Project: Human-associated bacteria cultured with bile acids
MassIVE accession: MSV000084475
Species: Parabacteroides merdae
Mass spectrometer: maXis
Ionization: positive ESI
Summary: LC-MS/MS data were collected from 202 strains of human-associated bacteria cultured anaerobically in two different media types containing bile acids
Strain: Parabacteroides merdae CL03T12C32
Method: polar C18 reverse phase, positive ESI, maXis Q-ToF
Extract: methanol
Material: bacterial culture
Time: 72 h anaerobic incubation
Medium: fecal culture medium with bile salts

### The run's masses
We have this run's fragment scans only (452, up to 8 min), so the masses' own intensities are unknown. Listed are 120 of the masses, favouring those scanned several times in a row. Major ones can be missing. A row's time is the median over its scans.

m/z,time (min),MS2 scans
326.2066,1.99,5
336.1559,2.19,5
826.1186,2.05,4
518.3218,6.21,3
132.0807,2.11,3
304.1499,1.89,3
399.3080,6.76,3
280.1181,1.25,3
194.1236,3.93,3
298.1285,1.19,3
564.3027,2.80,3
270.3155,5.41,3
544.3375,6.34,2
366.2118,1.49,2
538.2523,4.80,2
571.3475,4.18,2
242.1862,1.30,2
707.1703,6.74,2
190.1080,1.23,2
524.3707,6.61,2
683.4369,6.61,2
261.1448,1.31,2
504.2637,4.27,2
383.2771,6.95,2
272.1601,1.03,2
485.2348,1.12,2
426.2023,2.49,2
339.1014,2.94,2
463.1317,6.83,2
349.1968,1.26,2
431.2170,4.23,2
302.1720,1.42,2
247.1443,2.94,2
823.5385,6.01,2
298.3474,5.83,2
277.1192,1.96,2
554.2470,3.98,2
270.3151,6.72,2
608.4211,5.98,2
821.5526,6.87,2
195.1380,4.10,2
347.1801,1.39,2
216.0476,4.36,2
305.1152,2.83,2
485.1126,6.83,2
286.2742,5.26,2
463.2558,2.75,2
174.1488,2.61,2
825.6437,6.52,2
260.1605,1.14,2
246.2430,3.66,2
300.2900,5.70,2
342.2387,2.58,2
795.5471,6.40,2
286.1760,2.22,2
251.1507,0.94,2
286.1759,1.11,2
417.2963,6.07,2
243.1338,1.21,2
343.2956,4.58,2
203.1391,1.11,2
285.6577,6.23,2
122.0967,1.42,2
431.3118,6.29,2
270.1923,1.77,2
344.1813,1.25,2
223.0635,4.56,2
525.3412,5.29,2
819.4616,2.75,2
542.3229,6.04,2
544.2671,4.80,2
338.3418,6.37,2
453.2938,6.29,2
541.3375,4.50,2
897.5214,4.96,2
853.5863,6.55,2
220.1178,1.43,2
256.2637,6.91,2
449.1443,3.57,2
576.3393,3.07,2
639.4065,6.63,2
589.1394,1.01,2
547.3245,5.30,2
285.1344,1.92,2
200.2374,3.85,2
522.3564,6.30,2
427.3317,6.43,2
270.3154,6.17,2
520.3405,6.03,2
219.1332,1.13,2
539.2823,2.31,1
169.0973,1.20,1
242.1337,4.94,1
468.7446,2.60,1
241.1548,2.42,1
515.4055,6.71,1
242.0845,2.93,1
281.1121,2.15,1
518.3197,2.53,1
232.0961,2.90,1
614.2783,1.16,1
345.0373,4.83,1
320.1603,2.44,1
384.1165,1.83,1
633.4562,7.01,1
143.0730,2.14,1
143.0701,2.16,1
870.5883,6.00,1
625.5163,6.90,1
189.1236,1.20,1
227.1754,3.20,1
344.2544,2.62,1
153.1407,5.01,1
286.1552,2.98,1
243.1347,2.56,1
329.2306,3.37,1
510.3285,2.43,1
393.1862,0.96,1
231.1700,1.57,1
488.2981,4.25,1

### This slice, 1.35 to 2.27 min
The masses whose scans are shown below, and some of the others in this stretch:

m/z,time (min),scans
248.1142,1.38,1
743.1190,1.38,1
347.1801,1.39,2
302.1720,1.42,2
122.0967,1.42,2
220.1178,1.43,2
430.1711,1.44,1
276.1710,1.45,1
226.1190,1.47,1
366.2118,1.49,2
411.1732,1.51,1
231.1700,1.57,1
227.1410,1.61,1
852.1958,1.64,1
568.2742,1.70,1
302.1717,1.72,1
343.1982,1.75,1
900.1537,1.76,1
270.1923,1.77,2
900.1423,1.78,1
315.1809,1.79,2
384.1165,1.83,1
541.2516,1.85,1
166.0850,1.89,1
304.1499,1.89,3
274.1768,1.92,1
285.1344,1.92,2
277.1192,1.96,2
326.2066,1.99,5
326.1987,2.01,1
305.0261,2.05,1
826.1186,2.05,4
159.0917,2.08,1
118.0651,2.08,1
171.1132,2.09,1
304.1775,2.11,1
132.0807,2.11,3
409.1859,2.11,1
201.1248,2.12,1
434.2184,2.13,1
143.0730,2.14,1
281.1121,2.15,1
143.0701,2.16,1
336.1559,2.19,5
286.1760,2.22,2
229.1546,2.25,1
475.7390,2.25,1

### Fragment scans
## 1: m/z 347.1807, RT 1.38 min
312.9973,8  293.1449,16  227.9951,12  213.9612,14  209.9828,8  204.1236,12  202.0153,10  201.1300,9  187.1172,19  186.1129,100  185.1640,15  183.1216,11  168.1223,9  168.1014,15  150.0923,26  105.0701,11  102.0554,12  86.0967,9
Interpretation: Ion formula probably C15H27N2O7+. Another ion of the same compound would help confirm this.
Peak assignments: 204.1236 C9H18NO4+ loss of C6H9NO3; 186.1129 C9H16NO3+ loss of C6H11NO4; 185.1640 C10H21N2O+ loss of C5H6O6; 168.1014 C9H14NO2+ loss of C6H13NO5; 150.0923 C9H12NO+ loss of C6H15NO6; 105.0701 C8H9+; 102.0554 C4H8NO2+; 86.0967 C5H12N+

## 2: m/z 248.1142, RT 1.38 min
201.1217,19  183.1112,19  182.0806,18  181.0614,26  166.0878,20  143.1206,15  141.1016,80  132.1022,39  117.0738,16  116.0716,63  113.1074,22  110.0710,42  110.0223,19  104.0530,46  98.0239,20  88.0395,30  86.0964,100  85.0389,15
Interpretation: Ion formula probably C10H19N2O3S+. What was isolated is the M+1 isotope of that ion.

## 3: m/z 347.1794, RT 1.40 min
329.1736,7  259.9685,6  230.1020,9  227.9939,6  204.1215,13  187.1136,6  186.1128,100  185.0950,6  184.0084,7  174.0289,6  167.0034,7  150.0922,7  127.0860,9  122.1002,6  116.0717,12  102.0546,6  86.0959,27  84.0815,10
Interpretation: Fragments with one fitting formula: 150.0922 C9H12NO+, 102.0546 C4H8NO2+, 86.0959 C5H12N+, 84.0815 C5H10N+. No confident formula. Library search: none.

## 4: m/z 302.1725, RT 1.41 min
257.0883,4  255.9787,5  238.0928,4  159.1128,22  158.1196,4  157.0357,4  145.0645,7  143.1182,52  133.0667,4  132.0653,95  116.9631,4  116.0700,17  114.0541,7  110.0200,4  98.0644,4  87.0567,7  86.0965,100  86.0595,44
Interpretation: Likely formula C13H23N3O5 ([M+H]+, ion C13H24N3O5+). Likely class: Carboxylic acids and derivatives.
Possible structures for C13H23N3O5 [M+H]+ (probability): CC(C)CC(NC(=O)CN)C(=O)N1CC(O)CC1C(=O)O: 0.27; CCC(C)C(NC(=O)CN)C(=O)N1CC(O)CC1C(=O)O (in silico): 0.06; other: 0.67
Peak assignments: 159.1128 C7H15N2O2+ loss of C6H9NO3; 145.0645 C10H9O+; 143.1182 C7H15N2O+ loss of C6H9NO4; 132.0653 C5H10NO3+ loss of C8H14N2O2; 116.0700 C5H10NO2+ loss of C8H14N2O3; 114.0541 C5H8NO2+ loss of C8H16N2O3; 86.0965 C5H12N+; 86.0595 C4H8NO+

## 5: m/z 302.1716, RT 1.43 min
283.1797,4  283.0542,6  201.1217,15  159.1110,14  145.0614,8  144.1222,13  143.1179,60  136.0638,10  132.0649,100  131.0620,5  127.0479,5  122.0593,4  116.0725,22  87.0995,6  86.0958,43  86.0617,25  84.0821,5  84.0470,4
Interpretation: Likely formula C13H23N3O5 ([M+H]+, ion C13H24N3O5+). Likely class: Carboxylic acids and derivatives.
Possible structures for C13H23N3O5 [M+H]+ (probability): CC(C)CC(NC(=O)CN)C(=O)N1CC(O)CC1C(=O)O: 0.15; CC(C)CC(N)C(=O)NCC(=O)N1CC(O)CC1C(=O)O (in silico): 0.04; other: 0.81
Peak assignments: 145.0614 C5H9N2O3+ loss of C8H15NO2; 143.1179 C7H15N2O+ loss of C6H9NO4; 132.0649 C5H10NO3+ loss of C8H14N2O2; 86.0958 C5H12N+

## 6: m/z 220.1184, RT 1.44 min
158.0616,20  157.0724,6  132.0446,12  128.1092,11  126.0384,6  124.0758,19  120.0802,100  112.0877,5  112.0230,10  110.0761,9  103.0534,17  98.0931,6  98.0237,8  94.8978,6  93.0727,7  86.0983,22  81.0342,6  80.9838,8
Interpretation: Ion formula probably C9H18NO5+.
Peak assignments: 132.0446 C8H6NO+; 124.0758 C7H10NO+; 120.0802 C8H10N+; 103.0534 C8H7+; 98.0237 C4H4NO2+; 81.0342 C5H5O+

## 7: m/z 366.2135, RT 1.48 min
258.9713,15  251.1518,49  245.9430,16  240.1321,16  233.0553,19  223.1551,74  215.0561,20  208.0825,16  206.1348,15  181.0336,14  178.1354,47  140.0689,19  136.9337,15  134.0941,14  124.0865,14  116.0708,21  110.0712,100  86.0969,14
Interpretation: Ion formula probably C17H28N5O4+.
Possible structures for C17H27N5O4 [M+H]+ (probability): CCC(C)C(N)C(=O)NC(Cc1cnc[nH]1)C(=O)N1CCCC1C(=O)O: 0.15; CCC(C)C(NC(=O)C(N)Cc1cnc[nH]1)C(=O)N1CCCC1C(=O)O: 0.14; CC(C)CC(NC(=O)C(N)Cc1cnc[nH]1)C(=O)N1CCCC1C(=O)O: 0.11; CC(C)CC(N)C(=O)NC(Cc1cnc[nH]1)C(=O)N1CCCC1C(=O)O: 0.07; CC(C)CC(NC(=O)C(Cc1cnc[nH]1)NC(=O)C1CCCN1)C(=O)O: 0.03; other: 0.50
Peak assignments: 251.1518 C14H21NO3+•; 223.1551 C11H19N4O+ loss of C6H9NO3; 208.0825 C8H10N5O2+ loss of C9H18O2; 178.1354 C12H18O+•; 140.0689 C5H8N4O+•; 124.0865 C6H10N3+; 116.0708 C5H10NO2+; 110.0712 C5H8N3+; 86.0969 C5H12N+

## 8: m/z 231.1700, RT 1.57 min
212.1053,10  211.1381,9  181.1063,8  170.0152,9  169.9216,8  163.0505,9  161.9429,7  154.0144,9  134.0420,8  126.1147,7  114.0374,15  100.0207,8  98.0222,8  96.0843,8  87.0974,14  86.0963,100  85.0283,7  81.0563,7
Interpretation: Likely formula C11H22N2O3 ([M+H]+, ion C11H23N2O3+). Likely class: Carboxylic acids and derivatives.
Peak assignments: 86.0963 C5H12N+ loss of C6H11NO3; 85.0283 C4H5O2+ loss of C7H18N2O

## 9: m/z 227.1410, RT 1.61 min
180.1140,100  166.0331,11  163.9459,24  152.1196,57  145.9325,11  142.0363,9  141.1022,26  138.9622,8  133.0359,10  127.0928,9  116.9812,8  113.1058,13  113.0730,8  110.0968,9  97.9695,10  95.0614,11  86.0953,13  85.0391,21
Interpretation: Fragments with one fitting formula: 110.0968 C7H12N+. No confident formula. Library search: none.

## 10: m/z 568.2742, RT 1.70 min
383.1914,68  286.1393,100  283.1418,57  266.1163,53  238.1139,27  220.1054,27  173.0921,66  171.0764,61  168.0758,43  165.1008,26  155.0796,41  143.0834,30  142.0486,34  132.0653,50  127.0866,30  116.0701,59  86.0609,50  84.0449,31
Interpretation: Fragments with one fitting formula: 171.0764 C7H11N2O3+, 132.0653 C5H10NO3+, 116.0701 C5H10NO2+, 86.0609 C4H8NO+, 84.0449 C4H6NO+. No confident formula. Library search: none.

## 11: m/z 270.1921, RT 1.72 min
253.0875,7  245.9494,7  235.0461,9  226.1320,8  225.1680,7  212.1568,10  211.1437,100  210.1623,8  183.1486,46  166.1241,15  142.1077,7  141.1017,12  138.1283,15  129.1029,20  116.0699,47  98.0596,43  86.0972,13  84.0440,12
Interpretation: Likely formula C12H23N5O2 ([M+H]+, ion C12H24N5O2+).
Possible structures for C12H23N5O2 [M+H]+ (probability): cyclo(L-Leu-Arg), CC(C)CC1NC(=O)C(CCCNC(=N)N)NC1=O: 0.39; CCC(C)C1NC(=O)C(CCCNC(=N)N)NC1=O (in silico): 0.06; other: 0.55
Peak assignments: 211.1437 C11H19N2O2+ loss of CH5N3; 183.1486 C10H19N2O+ loss of C2H5N3O; 141.1017 C7H13N2O+ loss of C5H11N3O; 138.1283 C9H16N+ loss of C3H8N4O2; 129.1029 C6H13N2O+ loss of C6H11N3O; 116.0699 C5H10NO2+ loss of C7H14N4; 98.0596 C5H8NO+ loss of C7H16N4O; 86.0972 C5H12N+ loss of C7H12N4O2; 84.0440 C4H6NO+ loss of C8H18N4O

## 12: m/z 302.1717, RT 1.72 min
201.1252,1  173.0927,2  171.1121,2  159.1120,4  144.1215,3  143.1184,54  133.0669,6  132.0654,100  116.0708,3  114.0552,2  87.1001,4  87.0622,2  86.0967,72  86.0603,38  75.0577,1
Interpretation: Likely formula C13H23N3O5 ([M+H]+, ion C13H24N3O5+). Likely class: Carboxylic acids and derivatives.
Possible structures for C13H23N3O5 [M+H]+ (probability): CC(C)CC(NC(=O)CN)C(=O)N1CC(O)CC1C(=O)O: 0.27; CCC(C)C(NC(=O)CN)C(=O)N1CC(O)CC1C(=O)O (in silico): 0.06; other: 0.67
Peak assignments: 159.1120 C7H15N2O2+ loss of C6H9NO3; 143.1184 C7H15N2O+ loss of C6H9NO4; 132.0654 C5H10NO3+ loss of C8H14N2O2; 86.0967 C5H12N+; 86.0603 C4H8NO+

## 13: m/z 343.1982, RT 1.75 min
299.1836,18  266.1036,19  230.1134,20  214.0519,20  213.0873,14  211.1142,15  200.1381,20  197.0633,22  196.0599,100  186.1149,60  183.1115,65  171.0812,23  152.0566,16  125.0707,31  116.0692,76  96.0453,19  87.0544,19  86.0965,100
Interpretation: Ion formula probably C15H27N4O5+.
Possible structures for C15H26N4O5 [M+H]+ (probability): Leu-Asn-Pro, CC(C)CC(N)C(=O)NC(CC(N)=O)C(=O)N1CCCC1C(=O)O: 0.22; Ile-Asn-Pro, CCC(C)C(N)C(=O)NC(CC(N)=O)C(=O)N1CCCC1C(=O)O: 0.12; Asn-Ile-Pro, CCC(C)C(NC(=O)C(N)CC(N)=O)C(=O)N1CCCC1C(=O)O: 0.04; other: 0.62
Peak assignments: 299.1836 C14H25N3O4+•; 230.1134 C9H16N3O4+ loss of C6H11NO; 213.0873 C9H13N2O4+ loss of C6H14N2O; 196.0599 C9H10NO4+ loss of C6H17N3O; 186.1149 C12H14N2+•; 171.0812 C12H11O+; 125.0707 C6H9N2O+; 96.0453 C5H6NO+; 87.0544 C3H7N2O+; 86.0965 C5H12N+

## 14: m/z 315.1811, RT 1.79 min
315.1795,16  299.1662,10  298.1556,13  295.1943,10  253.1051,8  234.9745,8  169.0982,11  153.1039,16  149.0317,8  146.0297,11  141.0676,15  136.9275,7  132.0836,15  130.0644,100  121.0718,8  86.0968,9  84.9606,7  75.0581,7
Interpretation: Ion formula probably C17H23N4O2+.
Peak assignments: 315.1795 C17H23N4O2+ (precursor); 298.1556 C17H20N3O2+ loss of NH3; 130.0644 C9H8N+ loss of C8H15N3O2; 86.0968 C5H12N+

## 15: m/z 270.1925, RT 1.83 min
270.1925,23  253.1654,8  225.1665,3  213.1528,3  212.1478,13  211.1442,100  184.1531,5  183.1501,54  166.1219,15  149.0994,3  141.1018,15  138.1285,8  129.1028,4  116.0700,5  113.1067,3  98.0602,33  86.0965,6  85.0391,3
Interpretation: Likely formula C12H23N5O2 ([M+H]+, ion C12H24N5O2+). Likely class: Carboxylic acids and derivatives.
Possible structures for C12H23N5O2 [M+H]+ (probability): cyclo(L-Leu-Arg), CC(C)CC1NC(=O)C(CCCNC(=N)N)NC1=O: 0.44; CCC(C)C1NC(=O)C(CCCNC(=N)N)NC1=O (in silico): 0.07; other: 0.49
Peak assignments: 270.1925 C12H24N5O2+ (precursor); 253.1654 C12H21N4O2+ loss of NH3; 211.1442 C11H19N2O2+ loss of CH5N3; 183.1501 C10H19N2O+ loss of C2H5N3O; 166.1219 C10H16NO+ loss of C2H8N4O; 141.1018 C7H13N2O+ loss of C5H11N3O; 138.1285 C9H16N+ loss of C3H8N4O2; 116.0700 C5H10NO2+ loss of C7H14N4; 98.0602 C5H8NO+ loss of C7H16N4O; 86.0965 C5H12N+ loss of C7H12N4O2

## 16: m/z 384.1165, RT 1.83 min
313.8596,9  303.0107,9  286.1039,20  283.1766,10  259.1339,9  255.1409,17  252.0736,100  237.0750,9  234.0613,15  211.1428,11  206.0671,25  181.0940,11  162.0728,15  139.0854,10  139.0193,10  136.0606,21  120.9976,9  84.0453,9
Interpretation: Tentatively S-N6-succinyladenosine, O=C(O)CC(Nc1ncnc2c1ncn2C1OC(CO)C(O)C1O)C(=O)O or a related isomer (C14H17N5O8, [M+H]+).
Possible structures for C14H17N5O8 [M+H]+ (probability): S-N6-succinyladenosine, O=C(O)CC(Nc1ncnc2c1ncn2C1OC(CO)C(O)C1O)C(=O)O: 0.45; other: 0.55
Peak assignments: 286.1039 C11H16N3O6+ loss of C3H2N2O2; 252.0736 C9H10N5O4+ loss of C5H8O4; 181.0940 C4H13N4O4+; 136.0606 C4H10NO4+; 84.0453 C4H6NO+

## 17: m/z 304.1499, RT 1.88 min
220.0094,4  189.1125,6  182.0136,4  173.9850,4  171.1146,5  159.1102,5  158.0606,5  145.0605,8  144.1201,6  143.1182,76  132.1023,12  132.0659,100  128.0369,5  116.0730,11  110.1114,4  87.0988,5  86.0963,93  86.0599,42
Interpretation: Likely formula C12H21N3O6 ([M+H]+, ion C12H22N3O6+). Likely class: Carboxylic acids and derivatives.
Peak assignments: 189.1125 C9H17O4+ loss of C3H5N3O2; 158.0606 C10H8NO+; 145.0605 C5H9N2O3+ loss of C7H13NO3; 143.1182 C7H15N2O+ loss of C5H7NO5; 132.1023 C6H14NO2+ loss of C6H8N2O4; 132.0659 C5H10NO3+ loss of C7H12N2O3; 86.0963 C5H12N+; 86.0599 C4H8NO+

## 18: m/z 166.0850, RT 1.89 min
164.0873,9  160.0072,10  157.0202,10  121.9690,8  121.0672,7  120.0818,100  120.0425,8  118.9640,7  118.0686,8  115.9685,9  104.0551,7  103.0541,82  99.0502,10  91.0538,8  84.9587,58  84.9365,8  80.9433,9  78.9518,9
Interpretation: Fragments with one fitting formula: 103.0541 C8H7+, 91.0538 C7H7+. No confident formula. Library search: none.

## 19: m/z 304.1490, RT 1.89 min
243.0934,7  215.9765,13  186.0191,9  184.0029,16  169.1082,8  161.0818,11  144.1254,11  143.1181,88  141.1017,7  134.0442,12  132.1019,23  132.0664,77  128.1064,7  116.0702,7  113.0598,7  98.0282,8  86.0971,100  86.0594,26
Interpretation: Ion formula probably C12H22N3O6+. A better scan would help confirm this.
Possible structures for C12H21N3O6 [M+H]+ (probability): Gly-Asp-Leu, CC(C)CC(NC(=O)C(CC(=O)O)NC(=O)CN)C(=O)O: 0.15; Asp-Gly-Leu, CC(C)CC(NC(=O)CNC(=O)C(N)CC(=O)O)C(=O)O: 0.12; Gly-Asp-Ile, CCC(C)C(NC(=O)C(CC(=O)O)NC(=O)CN)C(=O)O: 0.08; Asp-Gly-Ile, CCC(C)C(NC(=O)CNC(=O)C(N)CC(=O)O)C(=O)O: 0.07; other: 0.58
Peak assignments: 161.0818 C7H13O4+ loss of C5H9N3O2; 143.1181 C7H15N2O+ loss of C5H7NO5; 141.1017 C7H13N2O+ loss of C5H9NO5; 134.0442 C4H8NO4+ loss of C8H14N2O2; 132.1019 C6H14NO2+ loss of C6H8N2O4; 132.0664 C5H10NO3+ loss of C7H12N2O3; 128.1064 C7H14NO+ loss of C5H8N2O5; 116.0702 C5H10NO2+ loss of C7H12N2O4; 113.0598 C6H9O2+ loss of C6H13N3O4; 86.0971 C5H12N+; 86.0594 C4H8NO+

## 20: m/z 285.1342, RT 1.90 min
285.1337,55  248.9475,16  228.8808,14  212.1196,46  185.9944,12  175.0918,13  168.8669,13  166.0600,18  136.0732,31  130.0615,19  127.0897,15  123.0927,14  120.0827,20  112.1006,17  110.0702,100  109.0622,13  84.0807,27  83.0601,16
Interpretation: Ion formula probably C15H17N4O2+.

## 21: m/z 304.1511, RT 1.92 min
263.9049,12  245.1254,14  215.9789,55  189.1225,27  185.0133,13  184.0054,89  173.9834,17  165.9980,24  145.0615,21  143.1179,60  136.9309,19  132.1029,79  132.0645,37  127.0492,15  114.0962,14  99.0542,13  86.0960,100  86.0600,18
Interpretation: Ion formula probably C12H22N3O6+.

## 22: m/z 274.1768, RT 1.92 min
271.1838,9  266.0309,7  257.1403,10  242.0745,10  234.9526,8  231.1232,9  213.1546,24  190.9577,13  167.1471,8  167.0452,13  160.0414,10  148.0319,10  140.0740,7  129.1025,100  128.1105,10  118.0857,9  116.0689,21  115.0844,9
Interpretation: Likely formula C12H23N3O4 ([M+H]+, ion C12H24N3O4+). A better scan would help confirm this.
Possible structures for C12H23N3O4 [M+H]+ (probability): Gly-Val-Val, CC(C)C(NC(=O)C(NC(=O)CN)C(C)C)C(=O)O: 0.15; other: 0.85
Peak assignments: 129.1025 C6H13N2O+ loss of C6H11NO3; 118.0857 C5H12NO2+ loss of C7H12N2O2

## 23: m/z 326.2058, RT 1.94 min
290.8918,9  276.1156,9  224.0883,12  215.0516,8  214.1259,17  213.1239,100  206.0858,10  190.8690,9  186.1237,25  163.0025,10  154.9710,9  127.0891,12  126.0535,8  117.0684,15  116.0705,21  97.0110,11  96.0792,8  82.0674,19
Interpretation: Likely formula C16H27N3O4 ([M+H]+, ion C16H28N3O4+). A better scan would help confirm this.
Possible structures for C16H27N3O4 [M+H]+ (probability): Ile-Pro-Pro, CCC(C)C(N)C(=O)N1CCCC1C(=O)N1CCCC1C(=O)O: 0.32; Leu-Pro-Pro, CC(C)CC(N)C(=O)N1CCCC1C(=O)N1CCCC1C(=O)O: 0.29; other: 0.39
Peak assignments: 213.1239 C10H17N2O3+ loss of C6H11NO; 186.1237 C8H16N3O2+ loss of C8H12O2; 116.0705 C5H10NO2+

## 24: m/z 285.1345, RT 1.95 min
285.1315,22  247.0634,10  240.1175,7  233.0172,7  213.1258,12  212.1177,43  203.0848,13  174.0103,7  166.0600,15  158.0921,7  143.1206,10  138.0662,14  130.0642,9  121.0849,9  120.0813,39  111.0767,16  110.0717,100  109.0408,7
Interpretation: Likely formula C15H16N4O2 ([M+H]+, ion C15H17N4O2+). Likely class: Carboxylic acids and derivatives.
Possible structures for C15H16N4O2 [M+H]+ (probability): CYCLO(-HIS-PHE), O=C1NC(Cc2cnc[nH]2)C(=O)NC1Cc1ccccc1: 0.21; other: 0.79
Peak assignments: 285.1315 C15H17N4O2+ (precursor); 213.1258 C13H15N3+•; 212.1177 C13H14N3+ loss of C2H3NO2; 158.0921 C6H12N3O2+ loss of C9H5N; 138.0662 C6H8N3O+ loss of C9H9NO; 130.0642 C9H8N+ loss of C6H9N3O2; 120.0813 C8H10N+ loss of C7H7N3O2; 110.0717 C5H8N3+ loss of C10H9NO2

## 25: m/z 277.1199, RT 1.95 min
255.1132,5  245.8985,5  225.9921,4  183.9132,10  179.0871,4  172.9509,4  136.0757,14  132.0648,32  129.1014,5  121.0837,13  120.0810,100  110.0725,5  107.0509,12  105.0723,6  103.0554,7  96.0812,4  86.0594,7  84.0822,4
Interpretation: Likely formula C14H16N2O4 ([M+H]+, ion C14H17N2O4+). A better scan would help confirm this.
Peak assignments: 136.0757 C8H10NO+ loss of C6H7NO3; 132.0648 C5H10NO3+ loss of C9H7NO; 129.1014 C6H13N2O+ loss of C8H4O3; 120.0810 C8H10N+ loss of C6H7NO4; 96.0812 C6H10N+ loss of C8H7NO4; 86.0594 C4H8NO+ loss of C10H9NO3

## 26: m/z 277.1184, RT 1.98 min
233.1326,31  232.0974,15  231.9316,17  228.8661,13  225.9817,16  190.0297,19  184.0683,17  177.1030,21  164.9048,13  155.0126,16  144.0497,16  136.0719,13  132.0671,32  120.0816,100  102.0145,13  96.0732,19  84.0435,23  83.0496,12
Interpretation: Ion formula probably C14H17N2O4+.

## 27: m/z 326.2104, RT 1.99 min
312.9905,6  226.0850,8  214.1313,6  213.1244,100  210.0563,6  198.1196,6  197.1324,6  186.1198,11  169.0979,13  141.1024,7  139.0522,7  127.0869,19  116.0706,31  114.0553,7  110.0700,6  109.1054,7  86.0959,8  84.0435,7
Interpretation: Ion formula probably C21H28NO2+. A better scan would help confirm this. Some main peaks are unassigned, so the spectrum may be mixed.

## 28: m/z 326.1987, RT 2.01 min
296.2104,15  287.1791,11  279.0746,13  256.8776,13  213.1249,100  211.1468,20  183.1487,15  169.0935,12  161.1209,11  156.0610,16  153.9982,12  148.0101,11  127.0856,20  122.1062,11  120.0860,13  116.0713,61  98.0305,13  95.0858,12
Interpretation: Fragments with one fitting formula: 116.0713 C5H10NO2+, 95.0858 C7H11+. No confident formula. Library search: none.

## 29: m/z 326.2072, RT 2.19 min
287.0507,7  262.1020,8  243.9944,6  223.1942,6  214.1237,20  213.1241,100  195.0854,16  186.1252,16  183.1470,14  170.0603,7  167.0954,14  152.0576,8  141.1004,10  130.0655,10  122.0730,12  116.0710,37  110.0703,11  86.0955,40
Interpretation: Ion formula probably C16H28N3O4+.
Possible structures for C16H27N3O4 [M+H]+ (probability): Ile-Pro-Pro, CCC(C)C(N)C(=O)N1CCCC1C(=O)N1CCCC1C(=O)O: 0.39; Leu-Pro-Pro, CC(C)CC(N)C(=O)N1CCCC1C(=O)N1CCCC1C(=O)O: 0.11; other: 0.50
Peak assignments: 214.1237 C14H16NO+; 213.1241 C10H17N2O3+ loss of C6H11NO; 170.0603 C11H8NO+; 130.0655 C9H8N+; 122.0730 C8H10O+•; 116.0710 C5H10NO2+; 110.0703 C5H8N3+; 86.0955 C5H12N+

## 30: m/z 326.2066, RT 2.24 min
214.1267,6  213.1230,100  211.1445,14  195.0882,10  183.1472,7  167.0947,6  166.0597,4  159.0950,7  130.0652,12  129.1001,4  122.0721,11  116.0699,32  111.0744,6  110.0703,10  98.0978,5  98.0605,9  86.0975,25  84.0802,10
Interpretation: Tentatively Ile-Pro-Pro, CCC(C)C(N)C(=O)N1CCCC1C(=O)N1CCCC1C(=O)O or a related isomer (C16H27N3O4, [M+H]+). Likely class: Polypeptides.
Peak assignments: 213.1230 C10H17N2O3+ loss of C6H11NO; 211.1445 C11H19N2O2+ loss of C5H9NO2; 195.0882 C10H13NO3+•; 130.0652 C9H8N+; 122.0721 C6H8N3+; 116.0699 C5H10NO2+; 110.0703 C5H8N3+; 98.0605 C5H8NO+; 84.0802 C5H10N+

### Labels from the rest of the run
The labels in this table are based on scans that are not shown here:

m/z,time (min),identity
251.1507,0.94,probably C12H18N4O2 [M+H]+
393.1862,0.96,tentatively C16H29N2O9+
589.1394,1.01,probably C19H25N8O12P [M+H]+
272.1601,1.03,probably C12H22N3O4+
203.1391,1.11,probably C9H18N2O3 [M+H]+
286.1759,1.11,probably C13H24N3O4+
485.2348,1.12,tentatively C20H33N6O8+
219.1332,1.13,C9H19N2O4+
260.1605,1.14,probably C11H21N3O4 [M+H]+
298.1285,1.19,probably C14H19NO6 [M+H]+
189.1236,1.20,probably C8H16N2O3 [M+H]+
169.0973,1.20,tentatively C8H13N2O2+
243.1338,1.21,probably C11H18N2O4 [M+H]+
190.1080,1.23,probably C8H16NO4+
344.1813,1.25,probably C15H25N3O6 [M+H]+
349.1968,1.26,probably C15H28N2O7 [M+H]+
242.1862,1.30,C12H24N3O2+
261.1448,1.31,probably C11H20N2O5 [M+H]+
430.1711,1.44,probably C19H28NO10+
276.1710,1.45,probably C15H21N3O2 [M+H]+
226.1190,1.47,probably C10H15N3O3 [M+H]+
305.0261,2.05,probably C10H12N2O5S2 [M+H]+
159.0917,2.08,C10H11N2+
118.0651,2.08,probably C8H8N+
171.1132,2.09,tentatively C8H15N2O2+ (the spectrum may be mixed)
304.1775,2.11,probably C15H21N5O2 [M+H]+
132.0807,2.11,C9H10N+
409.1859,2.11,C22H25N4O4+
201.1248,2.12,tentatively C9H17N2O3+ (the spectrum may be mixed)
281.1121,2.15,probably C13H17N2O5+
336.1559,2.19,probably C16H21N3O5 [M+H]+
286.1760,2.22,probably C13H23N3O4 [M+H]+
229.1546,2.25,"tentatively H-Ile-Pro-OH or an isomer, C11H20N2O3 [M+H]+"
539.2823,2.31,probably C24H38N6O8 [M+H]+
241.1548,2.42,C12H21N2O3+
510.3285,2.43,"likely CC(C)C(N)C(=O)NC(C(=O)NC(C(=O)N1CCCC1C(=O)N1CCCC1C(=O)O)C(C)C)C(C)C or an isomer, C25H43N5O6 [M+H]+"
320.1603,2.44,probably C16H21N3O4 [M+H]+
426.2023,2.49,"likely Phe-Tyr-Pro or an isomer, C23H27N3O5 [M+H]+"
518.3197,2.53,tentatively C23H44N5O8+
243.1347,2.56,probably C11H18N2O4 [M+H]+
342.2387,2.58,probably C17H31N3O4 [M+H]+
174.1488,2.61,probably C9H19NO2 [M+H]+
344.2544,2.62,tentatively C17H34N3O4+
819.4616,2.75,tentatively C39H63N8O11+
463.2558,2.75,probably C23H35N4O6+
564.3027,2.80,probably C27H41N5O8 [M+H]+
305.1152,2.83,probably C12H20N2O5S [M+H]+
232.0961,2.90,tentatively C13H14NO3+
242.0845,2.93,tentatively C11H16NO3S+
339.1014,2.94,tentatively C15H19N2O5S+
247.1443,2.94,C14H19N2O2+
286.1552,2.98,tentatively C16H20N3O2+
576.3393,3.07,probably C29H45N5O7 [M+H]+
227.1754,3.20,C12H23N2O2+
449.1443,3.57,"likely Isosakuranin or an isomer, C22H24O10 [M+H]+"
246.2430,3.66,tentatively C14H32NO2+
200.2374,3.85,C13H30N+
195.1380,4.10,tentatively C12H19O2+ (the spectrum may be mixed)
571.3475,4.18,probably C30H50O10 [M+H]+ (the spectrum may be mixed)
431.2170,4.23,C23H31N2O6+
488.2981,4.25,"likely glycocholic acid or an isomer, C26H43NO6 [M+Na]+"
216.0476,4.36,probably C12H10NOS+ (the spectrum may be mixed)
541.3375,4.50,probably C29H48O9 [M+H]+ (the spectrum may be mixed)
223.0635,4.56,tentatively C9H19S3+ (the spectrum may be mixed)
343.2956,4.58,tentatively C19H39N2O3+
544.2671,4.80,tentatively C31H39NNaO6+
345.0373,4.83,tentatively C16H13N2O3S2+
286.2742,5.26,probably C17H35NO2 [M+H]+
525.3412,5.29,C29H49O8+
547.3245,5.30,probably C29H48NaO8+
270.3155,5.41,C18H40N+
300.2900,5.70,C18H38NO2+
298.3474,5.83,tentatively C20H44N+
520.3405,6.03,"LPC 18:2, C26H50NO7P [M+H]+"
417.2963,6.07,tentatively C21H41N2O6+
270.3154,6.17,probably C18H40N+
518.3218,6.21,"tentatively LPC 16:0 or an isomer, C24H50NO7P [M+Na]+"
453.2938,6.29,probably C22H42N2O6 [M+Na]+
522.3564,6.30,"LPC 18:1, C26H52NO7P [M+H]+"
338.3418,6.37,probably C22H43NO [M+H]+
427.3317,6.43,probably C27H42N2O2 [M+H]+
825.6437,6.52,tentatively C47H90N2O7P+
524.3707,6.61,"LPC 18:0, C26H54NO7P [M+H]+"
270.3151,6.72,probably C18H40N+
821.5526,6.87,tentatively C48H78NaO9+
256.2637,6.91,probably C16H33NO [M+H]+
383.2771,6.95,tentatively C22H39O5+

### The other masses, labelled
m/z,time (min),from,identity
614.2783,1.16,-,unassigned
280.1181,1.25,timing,probably [M+H-H2O]+ of the molecule that gives 298.1285 (C14H19NO6)
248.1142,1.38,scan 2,perhaps an isotope peak of C10H19N2O3S+
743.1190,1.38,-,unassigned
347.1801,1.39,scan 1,tentatively C15H27N2O7+
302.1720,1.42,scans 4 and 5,probably C13H23N3O5 [M+H]+
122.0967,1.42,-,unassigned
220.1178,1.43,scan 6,tentatively C9H18NO5+
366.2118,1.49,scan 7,tentatively C17H28N5O4+
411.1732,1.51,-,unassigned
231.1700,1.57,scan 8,probably C11H22N2O3 [M+H]+
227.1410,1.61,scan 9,unassigned
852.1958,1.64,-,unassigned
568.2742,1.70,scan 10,unassigned
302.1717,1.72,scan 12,probably C13H23N3O5 [M+H]+
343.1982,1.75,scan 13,tentatively C15H27N4O5+
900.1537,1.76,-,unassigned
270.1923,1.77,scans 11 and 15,probably C12H23N5O2 [M+H]+
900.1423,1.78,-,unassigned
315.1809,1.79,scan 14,tentatively C17H23N4O2+
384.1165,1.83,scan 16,"tentatively S-N6-succinyladenosine or an isomer, C14H17N5O8 [M+H]+"
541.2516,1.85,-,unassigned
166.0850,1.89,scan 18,unassigned
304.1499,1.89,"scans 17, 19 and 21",probably C12H21N3O6 [M+H]+
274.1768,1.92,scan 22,probably C12H23N3O4 [M+H]+
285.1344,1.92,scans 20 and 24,probably C15H16N4O2 [M+H]+
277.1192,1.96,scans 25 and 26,probably C14H16N2O4 [M+H]+
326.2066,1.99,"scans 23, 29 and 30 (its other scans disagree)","tentatively Ile-Pro-Pro or an isomer, C16H27N3O4 [M+H]+"
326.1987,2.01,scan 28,unassigned
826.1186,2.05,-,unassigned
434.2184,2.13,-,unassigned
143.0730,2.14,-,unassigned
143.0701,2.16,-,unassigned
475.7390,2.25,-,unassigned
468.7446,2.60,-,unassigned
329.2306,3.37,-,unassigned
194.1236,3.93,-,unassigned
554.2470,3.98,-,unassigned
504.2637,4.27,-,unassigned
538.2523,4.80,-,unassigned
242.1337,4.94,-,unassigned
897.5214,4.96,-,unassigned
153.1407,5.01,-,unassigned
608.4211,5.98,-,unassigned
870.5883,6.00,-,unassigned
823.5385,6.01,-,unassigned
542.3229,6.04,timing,probably [M+Na]+ of the molecule that gives 520.3405 (LPC 18:2)
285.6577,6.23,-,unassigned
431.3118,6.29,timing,probably [M+H]+ of the molecule that gives 453.2938 (C22H42N2O6)
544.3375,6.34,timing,probably [M+Na]+ of the molecule that gives 522.3564 (LPC 18:1)
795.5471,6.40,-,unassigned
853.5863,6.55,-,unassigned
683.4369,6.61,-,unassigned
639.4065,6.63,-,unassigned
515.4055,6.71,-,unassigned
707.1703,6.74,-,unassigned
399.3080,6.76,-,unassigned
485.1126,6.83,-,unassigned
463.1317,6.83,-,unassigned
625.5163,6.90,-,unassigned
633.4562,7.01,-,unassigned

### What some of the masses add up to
- At 1.19 min, 2 masses probably come from one molecule, C14H19NO6: 298.1285 [M+H]+ and 280.1181 [M+H-H2O]+.
- At 6.03 min, 2 masses probably come from one molecule, LPC 18:2 (C26H50NO7P): 520.3405 [M+H]+ and 542.3229 [M+Na]+.
- At 6.29 min, 2 masses probably come from one molecule, C22H42N2O6: 453.2938 [M+Na]+ and 431.3118 [M+H]+.
- At 6.30 min, 2 masses probably come from one molecule, LPC 18:1 (C26H52NO7P): 522.3564 [M+H]+ and 544.3375 [M+Na]+.